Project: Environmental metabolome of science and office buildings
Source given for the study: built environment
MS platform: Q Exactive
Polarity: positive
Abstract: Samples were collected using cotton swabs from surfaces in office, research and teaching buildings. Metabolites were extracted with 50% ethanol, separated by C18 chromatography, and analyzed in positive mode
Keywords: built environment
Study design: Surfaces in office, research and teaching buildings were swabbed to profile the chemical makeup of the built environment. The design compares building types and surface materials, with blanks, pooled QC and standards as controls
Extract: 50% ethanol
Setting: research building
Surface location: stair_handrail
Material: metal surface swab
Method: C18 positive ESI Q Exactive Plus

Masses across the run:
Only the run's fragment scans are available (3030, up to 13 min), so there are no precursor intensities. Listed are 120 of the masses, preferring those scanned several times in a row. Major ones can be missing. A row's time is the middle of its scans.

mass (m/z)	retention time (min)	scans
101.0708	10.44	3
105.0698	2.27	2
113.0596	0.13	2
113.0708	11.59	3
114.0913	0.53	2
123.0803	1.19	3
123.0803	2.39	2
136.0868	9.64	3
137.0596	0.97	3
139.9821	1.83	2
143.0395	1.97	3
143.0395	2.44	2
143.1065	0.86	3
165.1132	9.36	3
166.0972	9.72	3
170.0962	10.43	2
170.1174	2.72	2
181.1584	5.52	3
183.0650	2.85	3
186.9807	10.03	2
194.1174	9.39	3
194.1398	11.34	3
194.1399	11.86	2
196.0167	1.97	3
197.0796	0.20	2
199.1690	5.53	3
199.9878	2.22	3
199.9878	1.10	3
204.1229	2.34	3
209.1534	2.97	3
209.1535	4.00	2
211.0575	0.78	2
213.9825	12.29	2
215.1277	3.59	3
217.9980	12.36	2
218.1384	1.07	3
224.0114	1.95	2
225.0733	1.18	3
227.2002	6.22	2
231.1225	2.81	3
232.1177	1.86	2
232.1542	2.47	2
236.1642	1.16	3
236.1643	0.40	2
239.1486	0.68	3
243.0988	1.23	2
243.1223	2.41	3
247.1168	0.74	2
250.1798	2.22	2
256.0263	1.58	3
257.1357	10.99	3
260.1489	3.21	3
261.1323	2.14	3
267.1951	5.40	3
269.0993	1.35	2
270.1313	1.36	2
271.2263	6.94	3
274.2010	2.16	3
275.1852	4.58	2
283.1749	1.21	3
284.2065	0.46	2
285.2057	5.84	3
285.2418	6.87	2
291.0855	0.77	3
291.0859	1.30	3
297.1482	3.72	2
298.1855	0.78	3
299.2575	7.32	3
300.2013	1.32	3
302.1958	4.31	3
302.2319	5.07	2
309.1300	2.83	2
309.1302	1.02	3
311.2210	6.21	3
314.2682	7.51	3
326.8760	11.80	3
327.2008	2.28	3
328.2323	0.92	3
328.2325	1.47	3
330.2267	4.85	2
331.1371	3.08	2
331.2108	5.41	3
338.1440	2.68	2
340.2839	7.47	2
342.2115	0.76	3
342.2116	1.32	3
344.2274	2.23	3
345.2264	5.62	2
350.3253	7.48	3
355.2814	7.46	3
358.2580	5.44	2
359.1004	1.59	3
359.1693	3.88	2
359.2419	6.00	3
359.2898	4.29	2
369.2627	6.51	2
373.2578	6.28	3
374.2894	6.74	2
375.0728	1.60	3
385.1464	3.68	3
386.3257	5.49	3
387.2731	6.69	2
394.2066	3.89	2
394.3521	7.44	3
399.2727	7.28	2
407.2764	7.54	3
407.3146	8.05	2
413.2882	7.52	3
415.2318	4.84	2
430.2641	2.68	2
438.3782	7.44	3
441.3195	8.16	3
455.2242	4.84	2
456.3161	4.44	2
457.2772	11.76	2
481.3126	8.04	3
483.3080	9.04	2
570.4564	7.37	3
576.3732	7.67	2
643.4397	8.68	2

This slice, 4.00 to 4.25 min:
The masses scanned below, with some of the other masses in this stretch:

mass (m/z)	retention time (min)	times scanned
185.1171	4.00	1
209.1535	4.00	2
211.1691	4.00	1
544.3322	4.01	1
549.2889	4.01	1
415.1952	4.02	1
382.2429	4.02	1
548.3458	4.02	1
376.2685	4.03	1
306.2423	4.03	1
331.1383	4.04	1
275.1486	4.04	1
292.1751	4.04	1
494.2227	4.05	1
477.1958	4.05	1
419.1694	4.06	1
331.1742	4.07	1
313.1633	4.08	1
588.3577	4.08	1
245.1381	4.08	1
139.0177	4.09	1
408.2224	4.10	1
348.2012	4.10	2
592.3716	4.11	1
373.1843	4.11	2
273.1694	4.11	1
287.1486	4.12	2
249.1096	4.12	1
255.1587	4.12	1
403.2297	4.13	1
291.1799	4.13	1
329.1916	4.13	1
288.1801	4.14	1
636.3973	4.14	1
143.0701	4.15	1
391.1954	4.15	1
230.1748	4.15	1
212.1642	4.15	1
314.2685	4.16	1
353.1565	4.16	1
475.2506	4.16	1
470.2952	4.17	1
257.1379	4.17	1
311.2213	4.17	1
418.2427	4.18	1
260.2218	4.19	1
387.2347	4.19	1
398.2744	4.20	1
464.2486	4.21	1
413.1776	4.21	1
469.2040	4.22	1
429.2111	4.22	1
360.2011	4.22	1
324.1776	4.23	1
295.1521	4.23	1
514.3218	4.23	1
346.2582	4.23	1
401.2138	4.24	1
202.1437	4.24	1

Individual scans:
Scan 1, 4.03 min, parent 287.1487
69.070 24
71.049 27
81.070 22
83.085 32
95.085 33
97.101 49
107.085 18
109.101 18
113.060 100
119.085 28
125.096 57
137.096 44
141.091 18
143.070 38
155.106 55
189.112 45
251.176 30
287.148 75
Ion formula probably C14H23O6+. Confidence 0.65.
Assigned peaks:
  69.070 C5H9+
  71.049 C4H7O+
  81.070 C6H9+
  83.085 C6H11+
  95.085 C7H11+
  97.101 C7H13+
  107.085 C8H11+
  109.101 C8H13+
  113.060 C6H9O2+
  119.085 C9H11+
  125.096 C8H13O+
  137.096 C9H13O+
  141.091 C8H13O2+
  143.070 C7H11O3+
  155.106 C9H15O2+
  189.112 C9H17O4+ loss of C5H6O2
  287.148 precursor

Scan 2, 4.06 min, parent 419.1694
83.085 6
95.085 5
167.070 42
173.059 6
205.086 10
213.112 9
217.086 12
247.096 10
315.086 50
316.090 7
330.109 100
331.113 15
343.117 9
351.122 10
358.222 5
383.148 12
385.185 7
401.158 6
[M+H]+ of C22H26O8; probably syringaresinol, COc1cc(C2OCC3C(c4cc(OC)c(O)c(OC)c4)OCC23)cc(OC)c1O or a near isomer. Confidence 0.78.
Ranked candidates for C22H26O8 [M+H]+:
  syringaresinol, COc1cc(C2OCC3C(c4cc(OC)c(O)c(OC)c4)OCC23)cc(OC)c1O, p=33%
  not listed, p=67%
Assigned peaks:
  83.085 C6H11+
  95.085 C7H11+
  167.070 C9H11O3+
  173.059 C11H9O2+
  205.086 C12H13O3+
  213.112 C11H17O4+
  217.086 C13H13O3+
  247.096 C14H15O4+
  315.086 C17H15O6+
  330.109 C18H18O6+•
  343.117 C19H19O6+ loss of C3H8O2
  351.122 C21H19O5+
  383.148 C22H23O6+ loss of 2 H2O
  401.158 C22H25O7+ loss of H2O

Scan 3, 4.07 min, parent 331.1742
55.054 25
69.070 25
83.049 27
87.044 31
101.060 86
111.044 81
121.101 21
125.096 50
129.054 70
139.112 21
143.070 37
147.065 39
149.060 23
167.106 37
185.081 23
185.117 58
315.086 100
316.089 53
Ion formula probably C16H27O7+. This ion alone may not settle the call. Confidence 0.58.
Assigned peaks:
  55.054 C4H7+
  69.070 C5H9+
  83.049 C5H7O+
  87.044 C4H7O2+
  101.060 C5H9O2+
  111.044 C6H7O2+
  121.101 C9H13+
  125.096 C8H13O+
  129.054 C6H9O3+
  139.112 C9H15O+
  143.070 C7H11O3+
  147.065 C6H11O4+
  149.060 C9H9O2+
  167.106 C10H15O2+
  185.081 C9H13O4+
  185.117 C10H17O3+

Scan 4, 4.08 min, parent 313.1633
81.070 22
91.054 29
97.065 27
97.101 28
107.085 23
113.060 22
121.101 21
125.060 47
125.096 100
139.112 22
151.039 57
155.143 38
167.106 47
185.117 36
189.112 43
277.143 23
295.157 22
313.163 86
Likely formula C16H24O6 ([M+H]+, ion C16H25O6+). Confidence 0.79.
Assigned peaks:
  81.070 C6H9+
  91.054 C7H7+
  97.065 C6H9O+
  97.101 C7H13+
  107.085 C8H11+
  113.060 C6H9O2+
  121.101 C9H13+
  125.060 C7H9O2+
  125.096 C8H13O+
  139.112 C9H15O+
  151.039 C8H7O3+
  155.143 C10H19O+
  167.106 C10H15O2+
  185.117 C10H17O3+
  189.112 C9H17O4+
  277.143 C16H21O4+ loss of 2 H2O
  313.163 precursor

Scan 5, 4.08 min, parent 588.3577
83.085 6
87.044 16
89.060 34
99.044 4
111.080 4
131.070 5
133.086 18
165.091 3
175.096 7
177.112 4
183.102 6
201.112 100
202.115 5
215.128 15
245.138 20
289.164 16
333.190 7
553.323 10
Likely formula C26H50O13 ([M+NH4]+, ion C26H54NO13+). Confidence 0.97. Likely class: Fatty Acyls.
Ranked candidates for C26H50O13 [M+NH4]+:
  O=C(CCCCCCC(=O)OCCOCCOCCOCCOCCO)OCCOCCOCCOCCO (in silico), p=19%
  not listed, p=81%
Assigned peaks:
  83.085 C6H11+
  87.044 C4H7O2+
  89.060 C4H9O2+
  99.044 C5H7O2+
  111.080 C7H11O+
  131.070 C6H11O3+
  133.086 C6H13O3+
  175.096 C8H15O4+
  177.112 C8H17O4+
  183.102 C10H15O3+
  201.112 C10H17O4+
  215.128 C11H19O4+
  245.138 C12H21O5+
  289.164 C14H25O6+

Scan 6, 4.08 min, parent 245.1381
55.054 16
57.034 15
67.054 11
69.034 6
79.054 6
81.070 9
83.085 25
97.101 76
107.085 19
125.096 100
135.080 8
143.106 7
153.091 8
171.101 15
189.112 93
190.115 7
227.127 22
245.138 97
The ion is C12H21O5+. Possibly formed in the source. Confidence 1.00.
Assigned peaks:
  55.054 C4H7+
  57.034 C3H5O+
  67.054 C5H7+
  69.034 C4H5O+
  79.054 C6H7+
  81.070 C6H9+
  83.085 C6H11+
  97.101 C7H13+
  107.085 C8H11+
  125.096 C8H13O+
  135.080 C9H11O+
  143.106 C8H15O2+
  153.091 C9H13O2+ loss of C3H8O3
  171.101 C9H15O3+ loss of C3H6O2
  189.112 C9H17O4+ loss of C3H4O
  227.127 C12H19O4+ loss of H2O
  245.138 precursor

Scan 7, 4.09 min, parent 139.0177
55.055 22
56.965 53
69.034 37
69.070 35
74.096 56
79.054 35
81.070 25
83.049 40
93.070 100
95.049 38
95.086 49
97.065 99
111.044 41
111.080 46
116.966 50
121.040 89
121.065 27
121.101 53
Small ions: 55.055 C4H7+. No formula scored well. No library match.

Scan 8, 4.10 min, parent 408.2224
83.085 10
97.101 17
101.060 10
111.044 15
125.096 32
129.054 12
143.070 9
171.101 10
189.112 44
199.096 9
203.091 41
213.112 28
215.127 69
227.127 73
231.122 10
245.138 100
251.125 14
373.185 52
Ion formula probably C18H34NO9+.
Assigned peaks:
  83.085 C6H11+
  97.101 C7H13+
  101.060 C5H9O2+
  111.044 C6H7O2+
  125.096 C8H13O+
  129.054 C6H9O3+
  143.070 C7H11O3+
  171.101 C9H15O3+
  189.112 C9H17O4+
  199.096 C10H15O4+
  203.091 C9H15O5+
  213.112 C11H17O4+
  215.127 C11H19O4+
  227.127 C12H19O4+
  231.122 C11H19O5+
  245.138 C12H21O5+
  373.185 C18H29O8+ loss of H2O + NH3

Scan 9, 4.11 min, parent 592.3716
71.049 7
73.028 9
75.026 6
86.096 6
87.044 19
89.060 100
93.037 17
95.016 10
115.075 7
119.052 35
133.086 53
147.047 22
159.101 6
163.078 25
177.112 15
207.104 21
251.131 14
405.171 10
Small ions: 159.101 C8H15O3+, 133.086 C6H13O3+, 115.075 C6H11O2+, 89.060 C4H9O2+, 87.044 C4H7O2+, 86.096 C5H12N+, 73.028 C3H5O2+, 71.049 C4H7O+. Often a marker: 133.086 (polyethylene glycol unit), 89.060 (polyethylene glycol unit); isomers are possible. No formula scored well. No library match.

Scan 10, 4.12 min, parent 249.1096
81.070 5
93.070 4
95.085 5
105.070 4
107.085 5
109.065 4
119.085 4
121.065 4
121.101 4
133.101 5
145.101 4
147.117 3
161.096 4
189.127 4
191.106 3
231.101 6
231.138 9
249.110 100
Likely formula C12H18O4 ([M+Na]+, ion C12H18NaO4+). This scan alone may not settle the call. Confidence 0.75.
Assigned peaks:
  81.070 C6H9+
  93.070 C7H9+
  95.085 C7H11+
  105.070 C8H9+
  107.085 C8H11+
  109.065 C7H9O+
  119.085 C9H11+
  121.065 C8H9O+
  121.101 C9H13+
  133.101 C10H13+
  145.101 C11H13+
  147.117 C11H15+
  161.096 C11H13O+
  191.106 C12H15O2+
  249.110 precursor

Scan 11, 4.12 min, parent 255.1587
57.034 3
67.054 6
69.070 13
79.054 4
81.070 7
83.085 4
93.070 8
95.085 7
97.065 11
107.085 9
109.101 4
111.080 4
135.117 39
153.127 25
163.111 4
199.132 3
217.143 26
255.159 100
The ion is C14H23O4+. Confidence 0.93.
Assigned peaks:
  57.034 C3H5O+
  67.054 C5H7+
  69.070 C5H9+
  79.054 C6H7+
  81.070 C6H9+
  83.085 C6H11+
  93.070 C7H9+
  95.085 C7H11+
  97.065 C6H9O+
  107.085 C8H11+
  109.101 C8H13+
  111.080 C7H11O+
  135.117 C10H15+
  153.127 C10H17O+
  163.111 C11H15O+ loss of C3H8O3
  199.132 C11H19O3+ loss of C3H4O
  217.143 C11H21O4+ loss of C3H2
  255.159 precursor

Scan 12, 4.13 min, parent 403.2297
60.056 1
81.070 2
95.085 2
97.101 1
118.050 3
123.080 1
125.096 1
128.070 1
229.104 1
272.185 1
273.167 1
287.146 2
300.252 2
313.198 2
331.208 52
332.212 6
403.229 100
Likely formula C18H36O8 ([M+Na]+, ion C18H36NaO8+). Confidence 0.91. Likely class: Carboxylic acids and derivatives.
Assigned peaks:
  313.198 C15H30NaO5+ loss of C3H6O3
  331.208 C15H32NaO6+ loss of C3H4O2
  403.229 precursor

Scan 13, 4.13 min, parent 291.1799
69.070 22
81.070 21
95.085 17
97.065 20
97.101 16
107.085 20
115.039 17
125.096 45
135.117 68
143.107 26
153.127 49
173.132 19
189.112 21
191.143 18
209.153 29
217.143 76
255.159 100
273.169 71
A weak lead: MG 11:1;O2, C14H26O6, [M+H]+. Confidence 0.68.
Assigned peaks:
  69.070 C5H9+
  81.070 C6H9+
  95.085 C7H11+
  97.065 C6H9O+
  97.101 C7H13+
  107.085 C8H11+
  115.039 C5H7O3+
  125.096 C8H13O+
  135.117 C10H15+
  143.107 C8H15O2+
  153.127 C10H17O+
  173.132 C13H17+
  189.112 C9H17O4+
  191.143 C13H19O+
  209.153 C13H21O2+
  217.143 C11H21O4+ loss of C3H6O2
  255.159 C14H23O4+ loss of 2 H2O
  273.169 C14H25O5+ loss of H2O

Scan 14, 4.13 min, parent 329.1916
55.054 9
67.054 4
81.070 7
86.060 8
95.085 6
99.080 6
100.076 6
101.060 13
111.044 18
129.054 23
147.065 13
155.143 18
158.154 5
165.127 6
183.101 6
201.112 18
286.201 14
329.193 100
Small ions: 165.127 C11H17O+, 155.143 C10H19O+, 147.065 C6H11O4+, 129.054 C6H9O3+, 111.044 C6H7O2+, 101.060 C5H9O2+, 100.076 C5H10NO+, 99.080 C6H11O+, 95.085 C7H11+, 86.060 C4H8NO+, 81.070 C6H9+, 67.054 C5H7+, 55.054 C4H7+. No formula scored well. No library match.

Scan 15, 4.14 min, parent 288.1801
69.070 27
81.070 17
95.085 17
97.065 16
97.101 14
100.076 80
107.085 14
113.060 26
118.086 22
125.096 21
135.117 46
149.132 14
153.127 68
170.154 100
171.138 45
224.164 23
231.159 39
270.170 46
Likely formula C14H25NO5 ([M+H]+, ion C14H26NO5+). Confidence 0.93.
Ranked candidates for C14H25NO5 [M+H]+:
  O=C(O)CCCCCCCCCCC(=O)NCC(=O)O (in silico), p=13%
  10-(3-carboxypropanoylamino)decanoic acid, O=C(O)CCCCCCCCCNC(=O)CCC(=O)O, p=5%
  not listed, p=82%
Assigned peaks:
  69.070 C5H9+
  81.070 C6H9+
  95.085 C7H11+
  97.065 C6H9O+
  97.101 C7H13+
  100.076 C5H10NO+
  107.085 C8H11+
  113.060 C6H9O2+
  118.086 C5H12NO2+
  125.096 C8H13O+
  135.117 C10H15+
  149.132 C11H17+
  153.127 C10H17O+
  170.154 C10H20NO+
  171.138 C10H19O2+
  224.164 C13H22NO2+ loss of CH2O2 + H2O
  231.159 C12H23O4+ loss of C2H3NO
  270.170 C14H24NO4+ loss of H2O

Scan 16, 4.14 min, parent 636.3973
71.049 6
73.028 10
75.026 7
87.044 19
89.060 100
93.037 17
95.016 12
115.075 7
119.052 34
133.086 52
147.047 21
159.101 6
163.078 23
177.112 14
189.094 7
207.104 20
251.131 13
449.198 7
Small ions: 159.101 C8H15O3+, 133.086 C6H13O3+, 115.075 C6H11O2+, 89.060 C4H9O2+, 87.044 C4H7O2+, 73.028 C3H5O2+, 71.049 C4H7O+. Often a marker: 133.086 (polyethylene glycol unit), 89.060 (polyethylene glycol unit); isomers are possible. No formula scored well. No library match.

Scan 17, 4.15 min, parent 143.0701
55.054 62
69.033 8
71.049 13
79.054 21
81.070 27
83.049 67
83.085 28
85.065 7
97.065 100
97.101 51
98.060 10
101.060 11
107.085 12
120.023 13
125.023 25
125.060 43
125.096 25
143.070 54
The ion is C7H11O3+. Confidence 0.99.
Assigned peaks:
  55.054 C4H7+ loss of C3H4O3
  69.033 C4H5O+ loss of C3H6O2
  71.049 C4H7O+ loss of C3H4O2
  79.054 C6H7+ loss of CH2O2 + H2O
  81.070 C6H9+ loss of CH2O3
  83.049 C5H7O+ loss of C2H4O2
  85.065 C5H9O+ loss of C2H2O2
  97.065 C6H9O+ loss of CH2O2
  101.060 C5H9O2+ loss of C2H2O
  125.060 C7H9O2+ loss of H2O
  143.070 precursor

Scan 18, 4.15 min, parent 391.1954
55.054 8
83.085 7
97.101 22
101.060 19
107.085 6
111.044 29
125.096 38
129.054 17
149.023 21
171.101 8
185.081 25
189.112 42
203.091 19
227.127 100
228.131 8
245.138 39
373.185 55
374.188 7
Ion formula probably C18H31O9+. This ion alone may not settle the call. Confidence 0.84.
Assigned peaks:
  55.054 C4H7+
  83.085 C6H11+
  97.101 C7H13+
  101.060 C5H9O2+
  107.085 C8H11+
  111.044 C6H7O2+
  125.096 C8H13O+
  129.054 C6H9O3+
  149.023 C8H5O3+
  171.101 C9H15O3+
  185.081 C9H13O4+
  189.112 C9H17O4+
  203.091 C9H15O5+
  227.127 C12H19O4+
  245.138 C12H21O5+
  373.185 C18H29O8+ loss of H2O

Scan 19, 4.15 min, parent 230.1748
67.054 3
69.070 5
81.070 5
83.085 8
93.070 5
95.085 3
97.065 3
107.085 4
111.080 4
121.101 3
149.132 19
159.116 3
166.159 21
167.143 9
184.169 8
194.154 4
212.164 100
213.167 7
Likely formula C12H23NO3 ([M+H]+, ion C12H24NO3+). Confidence 0.98. Likely class: Fatty Acyls.
Ranked candidates for C12H23NO3 [M+H]+:
  12-amino-12-oxododecanoic acid, NC(=O)CCCCCCCCCCC(=O)O (in silico), p=21%
  not listed, p=79%
Assigned peaks:
  69.070 C5H9+
  81.070 C6H9+
  83.085 C6H11+
  93.070 C7H9+
  149.132 C11H17+
  166.159 C11H20N+ loss of CH2O2 + H2O
  167.143 C11H19O+ loss of CH5NO2
  184.169 C11H22NO+ loss of CH2O2
  212.164 C12H22NO2+ loss of H2O

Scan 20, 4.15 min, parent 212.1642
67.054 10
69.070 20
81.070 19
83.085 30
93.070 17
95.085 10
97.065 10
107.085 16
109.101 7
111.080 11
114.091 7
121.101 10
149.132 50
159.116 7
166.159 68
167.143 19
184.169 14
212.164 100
Elutes with scan 19, and together they fit one molecule, C12H23NO3, as [M+H]+ there and [M+H-H2O]+ here. The ion is then C12H22NO2+.
Assigned peaks:
  67.054 C5H7+
  69.070 C5H9+
  81.070 C6H9+
  83.085 C6H11+
  93.070 C7H9+
  95.085 C7H11+
  97.065 C6H9O+
  107.085 C8H11+
  109.101 C8H13+
  111.080 C7H11O+
  114.091 C6H12NO+ loss of C6H10O
  121.101 C9H13+ loss of C3H9NO2
  149.132 C11H17+ loss of CH5NO2
  159.116 C12H15+ loss of 2 H2O + NH3
  166.159 C11H20N+ loss of CH2O2
  167.143 C11H19O+ loss of CH3NO
  212.164 precursor

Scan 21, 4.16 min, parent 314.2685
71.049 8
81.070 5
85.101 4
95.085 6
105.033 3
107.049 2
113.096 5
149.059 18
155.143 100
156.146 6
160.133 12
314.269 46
The ion is C18H36NO3+. Confidence 0.99.
Assigned peaks:
  71.049 C4H7O+
  81.070 C6H9+
  95.085 C7H11+
  113.096 C7H13O+
  155.143 C10H19O+
  160.133 C8H18NO2+
  314.269 precursor

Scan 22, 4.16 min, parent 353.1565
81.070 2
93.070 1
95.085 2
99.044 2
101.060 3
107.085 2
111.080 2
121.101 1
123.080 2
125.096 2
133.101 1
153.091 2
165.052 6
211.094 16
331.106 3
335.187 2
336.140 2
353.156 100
Ion formula probably C16H26NaO7+. Confidence 0.64.
Assigned peaks:
  81.070 C6H9+
  93.070 C7H9+
  95.085 C7H11+
  99.044 C5H7O2+
  101.060 C5H9O2+
  107.085 C8H11+
  111.080 C7H11O+
  121.101 C9H13+
  123.080 C8H11O+
  125.096 C8H13O+
  133.101 C10H13+
  153.091 C9H13O2+
  165.052 C7H10NaO3+
  211.094 C9H16NaO4+
  353.156 precursor

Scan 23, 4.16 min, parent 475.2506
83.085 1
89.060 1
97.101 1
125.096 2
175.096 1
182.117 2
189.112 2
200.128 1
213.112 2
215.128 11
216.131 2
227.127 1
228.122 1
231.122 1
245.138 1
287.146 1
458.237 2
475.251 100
Likely formula C21H40O10 ([M+Na]+, ion C21H40NaO10+). This ion alone may not settle the call. Confidence 0.91.
Assigned peaks:
  83.085 C6H11+
  89.060 C4H9O2+
  97.101 C7H13+
  125.096 C8H13O+
  175.096 C8H15O4+
  189.112 C9H17O4+
  213.112 C11H17O4+
  215.128 C11H19O4+
  227.127 C12H19O4+
  231.122 C11H19O5+
  245.138 C12H21O5+
  287.146 C12H24NaO6+
  475.251 precursor

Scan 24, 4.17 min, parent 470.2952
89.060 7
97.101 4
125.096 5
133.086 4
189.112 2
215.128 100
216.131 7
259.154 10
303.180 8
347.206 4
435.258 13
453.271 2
Elutes with scan 23, and together they fit one molecule, C21H40O10, as [M+Na]+ there and [M+NH4]+ here. That would make the ion C21H44NO10+.
Ranked candidates for C21H40O10 [M+NH4]+:
  O=C(O)CCCCCCCC(=O)OCCOCCOCCOCCOCCOCCO (in silico), p=21%
  not listed, p=79%
Assigned peaks:
  89.060 C4H9O2+
  125.096 C8H13O+
  215.128 C11H19O4+
  435.258 C21H39O9+ loss of H2O + NH3

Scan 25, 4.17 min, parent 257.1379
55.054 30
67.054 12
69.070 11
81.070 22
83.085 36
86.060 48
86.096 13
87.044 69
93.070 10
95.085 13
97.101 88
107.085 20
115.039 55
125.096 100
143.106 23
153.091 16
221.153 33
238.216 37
Losses from the precursor: C5H8O4 to 125.096, C6H10O5 to 95.085. Small ions: 143.106 C8H15O2+, 125.096 C8H13O+, 115.039 C5H7O3+, 107.085 C8H11+, 97.101 C7H13+, 95.085 C7H11+, 93.070 C7H9+, 87.044 C4H7O2+, 86.096 C5H12N+, 86.060 C4H8NO+, 83.085 C6H11+, 81.070 C6H9+, 69.070 C5H9+, 67.054 C5H7+, 55.054 C4H7+. No formula scored well. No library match.

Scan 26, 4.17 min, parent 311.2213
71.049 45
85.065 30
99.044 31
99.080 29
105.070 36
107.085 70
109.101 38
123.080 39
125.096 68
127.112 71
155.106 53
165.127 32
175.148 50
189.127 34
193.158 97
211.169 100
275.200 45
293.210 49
The ion is C18H31O4+. Confidence 1.00.
Assigned peaks:
  71.049 C4H7O+
  85.065 C5H9O+
  99.044 C5H7O2+
  99.080 C6H11O+
  105.070 C8H9+
  107.085 C8H11+
  109.101 C8H13+
  123.080 C8H11O+
  125.096 C8H13O+
  127.112 C8H15O+
  155.106 C9H15O2+
  165.127 C11H17O+
  175.148 C13H19+
  193.158 C13H21O+
  211.169 C13H23O2+
  275.200 C18H27O2+ loss of 2 H2O
  293.210 C18H29O3+ loss of H2O

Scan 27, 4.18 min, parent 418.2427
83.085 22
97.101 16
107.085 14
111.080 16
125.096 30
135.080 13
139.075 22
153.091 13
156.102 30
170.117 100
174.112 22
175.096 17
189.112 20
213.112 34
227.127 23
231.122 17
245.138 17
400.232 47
The ion is C20H36NO8+. Confidence 1.00.
Assigned peaks:
  83.085 C6H11+
  97.101 C7H13+
  107.085 C8H11+
  111.080 C7H11O+
  125.096 C8H13O+
  135.080 C9H11O+
  139.075 C8H11O2+
  153.091 C9H13O2+
  156.102 C8H14NO2+
  170.117 C9H16NO2+
  174.112 C8H16NO3+
  175.096 C8H15O4+
  189.112 C9H17O4+
  213.112 C11H17O4+
  227.127 C12H19O4+
  231.122 C11H19O5+
  245.138 C12H21O5+
  400.232 C20H34NO7+ loss of H2O

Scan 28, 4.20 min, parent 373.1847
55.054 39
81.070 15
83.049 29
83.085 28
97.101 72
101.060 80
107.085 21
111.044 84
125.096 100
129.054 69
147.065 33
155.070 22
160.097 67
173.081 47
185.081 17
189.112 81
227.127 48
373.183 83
Likely formula C18H28O8 ([M+H]+, ion C18H29O8+). This scan alone may not settle the call. Confidence 0.78.
Ranked candidates for C18H28O8 [M+H]+:
  O=C1CCCCC(=O)OCCOC(=O)CCCCC(=O)OCCCCO1 (in silico), p=10%
  not listed, p=90%
Assigned peaks:
  55.054 C4H7+
  81.070 C6H9+
  83.049 C5H7O+
  83.085 C6H11+
  97.101 C7H13+
  101.060 C5H9O2+
  107.085 C8H11+
  111.044 C6H7O2+
  125.096 C8H13O+
  129.054 C6H9O3+
  147.065 C6H11O4+
  155.070 C8H11O3+
  173.081 C8H13O4+
  185.081 C9H13O4+
  189.112 C9H17O4+
  227.127 C12H19O4+
  373.183 precursor

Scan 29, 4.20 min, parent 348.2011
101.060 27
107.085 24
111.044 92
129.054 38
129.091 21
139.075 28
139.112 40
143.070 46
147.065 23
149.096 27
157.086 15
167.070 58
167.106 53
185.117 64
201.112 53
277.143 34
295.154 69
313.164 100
Likely formula C16H26O7 ([M+NH4]+, ion C16H30NO7+). Confidence 0.99.
Assigned peaks:
  101.060 C5H9O2+
  107.085 C8H11+
  111.044 C6H7O2+
  129.054 C6H9O3+
  129.091 C7H13O2+
  139.075 C8H11O2+
  139.112 C9H15O+
  143.070 C7H11O3+
  147.065 C6H11O4+
  149.096 C10H13O+
  157.086 C8H13O3+
  167.070 C9H11O3+
  167.106 C10H15O2+
  185.117 C10H17O3+
  201.112 C10H17O4+
  277.143 C16H21O4+
  295.154 C16H23O5+ loss of 2 H2O + NH3
  313.164 C16H25O6+ loss of H2O + NH3

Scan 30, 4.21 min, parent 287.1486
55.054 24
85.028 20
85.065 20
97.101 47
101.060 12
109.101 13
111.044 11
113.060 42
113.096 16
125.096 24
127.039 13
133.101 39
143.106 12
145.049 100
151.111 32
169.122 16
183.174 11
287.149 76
Likely formula C14H22O6 ([M+H]+, ion C14H23O6+). This scan alone may not settle the call. Confidence 0.72.
Assigned peaks:
  55.054 C4H7+
  85.028 C4H5O2+
  85.065 C5H9O+
  97.101 C7H13+
  101.060 C5H9O2+
  109.101 C8H13+
  111.044 C6H7O2+
  113.060 C6H9O2+
  113.096 C7H13O+
  125.096 C8H13O+
  127.039 C6H7O3+
  133.101 C10H13+
  143.106 C8H15O2+
  145.049 C6H9O4+
  151.111 C10H15O+
  169.122 C10H17O2+
  287.149 precursor

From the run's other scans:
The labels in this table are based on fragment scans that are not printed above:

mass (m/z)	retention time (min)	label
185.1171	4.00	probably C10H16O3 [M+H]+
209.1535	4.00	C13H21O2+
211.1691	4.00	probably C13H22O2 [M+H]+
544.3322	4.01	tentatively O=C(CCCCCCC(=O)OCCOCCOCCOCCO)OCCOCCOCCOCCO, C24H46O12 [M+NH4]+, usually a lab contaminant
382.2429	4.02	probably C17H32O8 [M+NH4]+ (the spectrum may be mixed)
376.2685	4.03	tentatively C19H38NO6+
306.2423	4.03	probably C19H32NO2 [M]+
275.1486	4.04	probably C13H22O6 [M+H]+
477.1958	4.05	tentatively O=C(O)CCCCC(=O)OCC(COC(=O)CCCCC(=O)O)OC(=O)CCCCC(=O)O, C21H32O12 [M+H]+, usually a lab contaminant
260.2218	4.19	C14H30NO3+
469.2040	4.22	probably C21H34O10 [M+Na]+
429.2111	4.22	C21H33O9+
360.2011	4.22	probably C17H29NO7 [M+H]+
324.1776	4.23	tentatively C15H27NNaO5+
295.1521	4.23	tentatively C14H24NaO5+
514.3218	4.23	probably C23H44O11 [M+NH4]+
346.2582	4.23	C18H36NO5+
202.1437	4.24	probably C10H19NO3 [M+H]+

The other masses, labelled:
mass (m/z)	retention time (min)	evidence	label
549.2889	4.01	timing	probably [M+Na]+ of the molecule that gives 544.3322 (tentatively O=C(CCCCCCC(=O)OCCOCCOCCOCCO)OCCOCCOCCOCCO), usually a lab contaminant
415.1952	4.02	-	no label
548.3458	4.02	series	likely a PEG-type polymer or detergent, in a series with steps of C2H4O
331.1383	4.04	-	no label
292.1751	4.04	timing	probably [M+NH4]+ of the molecule that gives 275.1486 (C13H22O6)
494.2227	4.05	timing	probably [M+NH4]+ of the molecule that gives 477.1958 (C21H32O12), usually a lab contaminant
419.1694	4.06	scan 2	likely syringaresinol or an isomer, C22H26O8 [M+H]+
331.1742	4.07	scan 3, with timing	probably [M+H]+ of the molecule that gives 348.2012 (C16H26O7)
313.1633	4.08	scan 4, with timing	probably [M+H-H2O]+ of the molecule that gives 348.2012 (C16H26O7)
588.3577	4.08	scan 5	probably C26H50O13 [M+NH4]+
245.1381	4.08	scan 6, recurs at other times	C12H21O5+ (perhaps background, or a peak's tail)
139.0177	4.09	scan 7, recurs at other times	no label (perhaps background, or a peak's tail)
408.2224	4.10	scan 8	tentatively C18H34NO9+
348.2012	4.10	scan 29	probably C16H26O7 [M+NH4]+
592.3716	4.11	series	likely a PEG-type polymer or detergent, in a series with steps of C2H4O
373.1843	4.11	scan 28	probably C18H28O8 [M+H]+
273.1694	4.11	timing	probably [M+H-H2O]+ of the molecule that gives 291.1799 (tentatively MG 11:1;O2)
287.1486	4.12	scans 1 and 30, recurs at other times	probably C14H22O6 [M+H]+ (perhaps background, or a peak's tail)
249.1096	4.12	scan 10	probably C12H18O4 [M+Na]+
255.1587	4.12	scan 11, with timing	probably [M+H-2H2O]+ of the molecule that gives 291.1799 (tentatively MG 11:1;O2)
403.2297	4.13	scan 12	probably C18H36O8 [M+Na]+
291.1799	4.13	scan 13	tentatively MG 11:1;O2, C14H26O6 [M+H]+
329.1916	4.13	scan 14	no label
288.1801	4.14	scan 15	probably C14H25NO5 [M+H]+
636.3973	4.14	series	likely a PEG-type polymer or detergent, in a series with steps of C2H4O
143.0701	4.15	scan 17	C7H11O3+
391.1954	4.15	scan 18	tentatively C18H31O9+
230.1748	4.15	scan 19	probably C12H23NO3 [M+H]+
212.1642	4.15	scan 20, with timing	probably [M+H-H2O]+ of the molecule that gives 230.1748 (C12H23NO3)
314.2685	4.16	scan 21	C18H36NO3+
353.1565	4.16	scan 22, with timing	probably [M+Na]+ of the molecule that gives 348.2012 (C16H26O7)
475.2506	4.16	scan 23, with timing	probably [M+Na]+ of the molecule that gives 470.2952 (C21H40O10)
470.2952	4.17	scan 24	probably C21H40O10 [M+NH4]+
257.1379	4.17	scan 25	no label
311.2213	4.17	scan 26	C18H31O4+
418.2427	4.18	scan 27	C20H36NO8+
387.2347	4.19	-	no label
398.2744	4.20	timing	probably [M+NH4]+ of the molecule that gives 403.2297 (C18H36O8)
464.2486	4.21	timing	probably [M+NH4]+ of the molecule that gives 469.2040 (C21H34O10)
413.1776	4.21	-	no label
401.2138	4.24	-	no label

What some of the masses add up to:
- At 4.01 min, 2 masses probably come from one molecule, tentatively O=C(CCCCCCC(=O)OCCOCCOCCOCCO)OCCOCCOCCOCCO (C24H46O12), usually a lab contaminant: 544.3322 [M+NH4]+ and 549.2889 [M+Na]+.
- At 4.04 min, 2 masses probably come from one molecule, C13H22O6: 275.1486 [M+H]+ and 292.1751 [M+NH4]+.
- At 4.05 min, 2 masses probably come from one molecule, tentatively O=C(O)CCCCC(=O)OCC(COC(=O)CCCCC(=O)O)OC(=O)CCCCC(=O)O (C21H32O12), usually a lab contaminant: 477.1958 [M+H]+ and 494.2227 [M+NH4]+.
- At 4.10 min, 4 masses probably come from one molecule, C16H26O7: 348.2012 [M+NH4]+, 331.1742 [M+H]+, 353.1565 [M+Na]+ and 313.1633 [M+H-H2O]+.
- At 4.13 min, 2 masses probably come from one molecule, C18H36O8: 403.2297 [M+Na]+ and 398.2744 [M+NH4]+.
- At 4.13 min, 3 masses probably come from one molecule, tentatively MG 11:1;O2 (C14H26O6): 291.1799 [M+H]+, 273.1694 [M+H-H2O]+ and 255.1587 [M+H-2H2O]+.
- At 4.15 min, 2 masses probably come from one molecule, C12H23NO3: 230.1748 [M+H]+ and 212.1642 [M+H-H2O]+.
- At 4.17 min, 2 masses probably come from one molecule, C21H40O10: 470.2952 [M+NH4]+ and 475.2506 [M+Na]+.
- At 4.22 min, 2 masses probably come from one molecule, C21H34O10: 469.2040 [M+Na]+ and 464.2486 [M+NH4]+.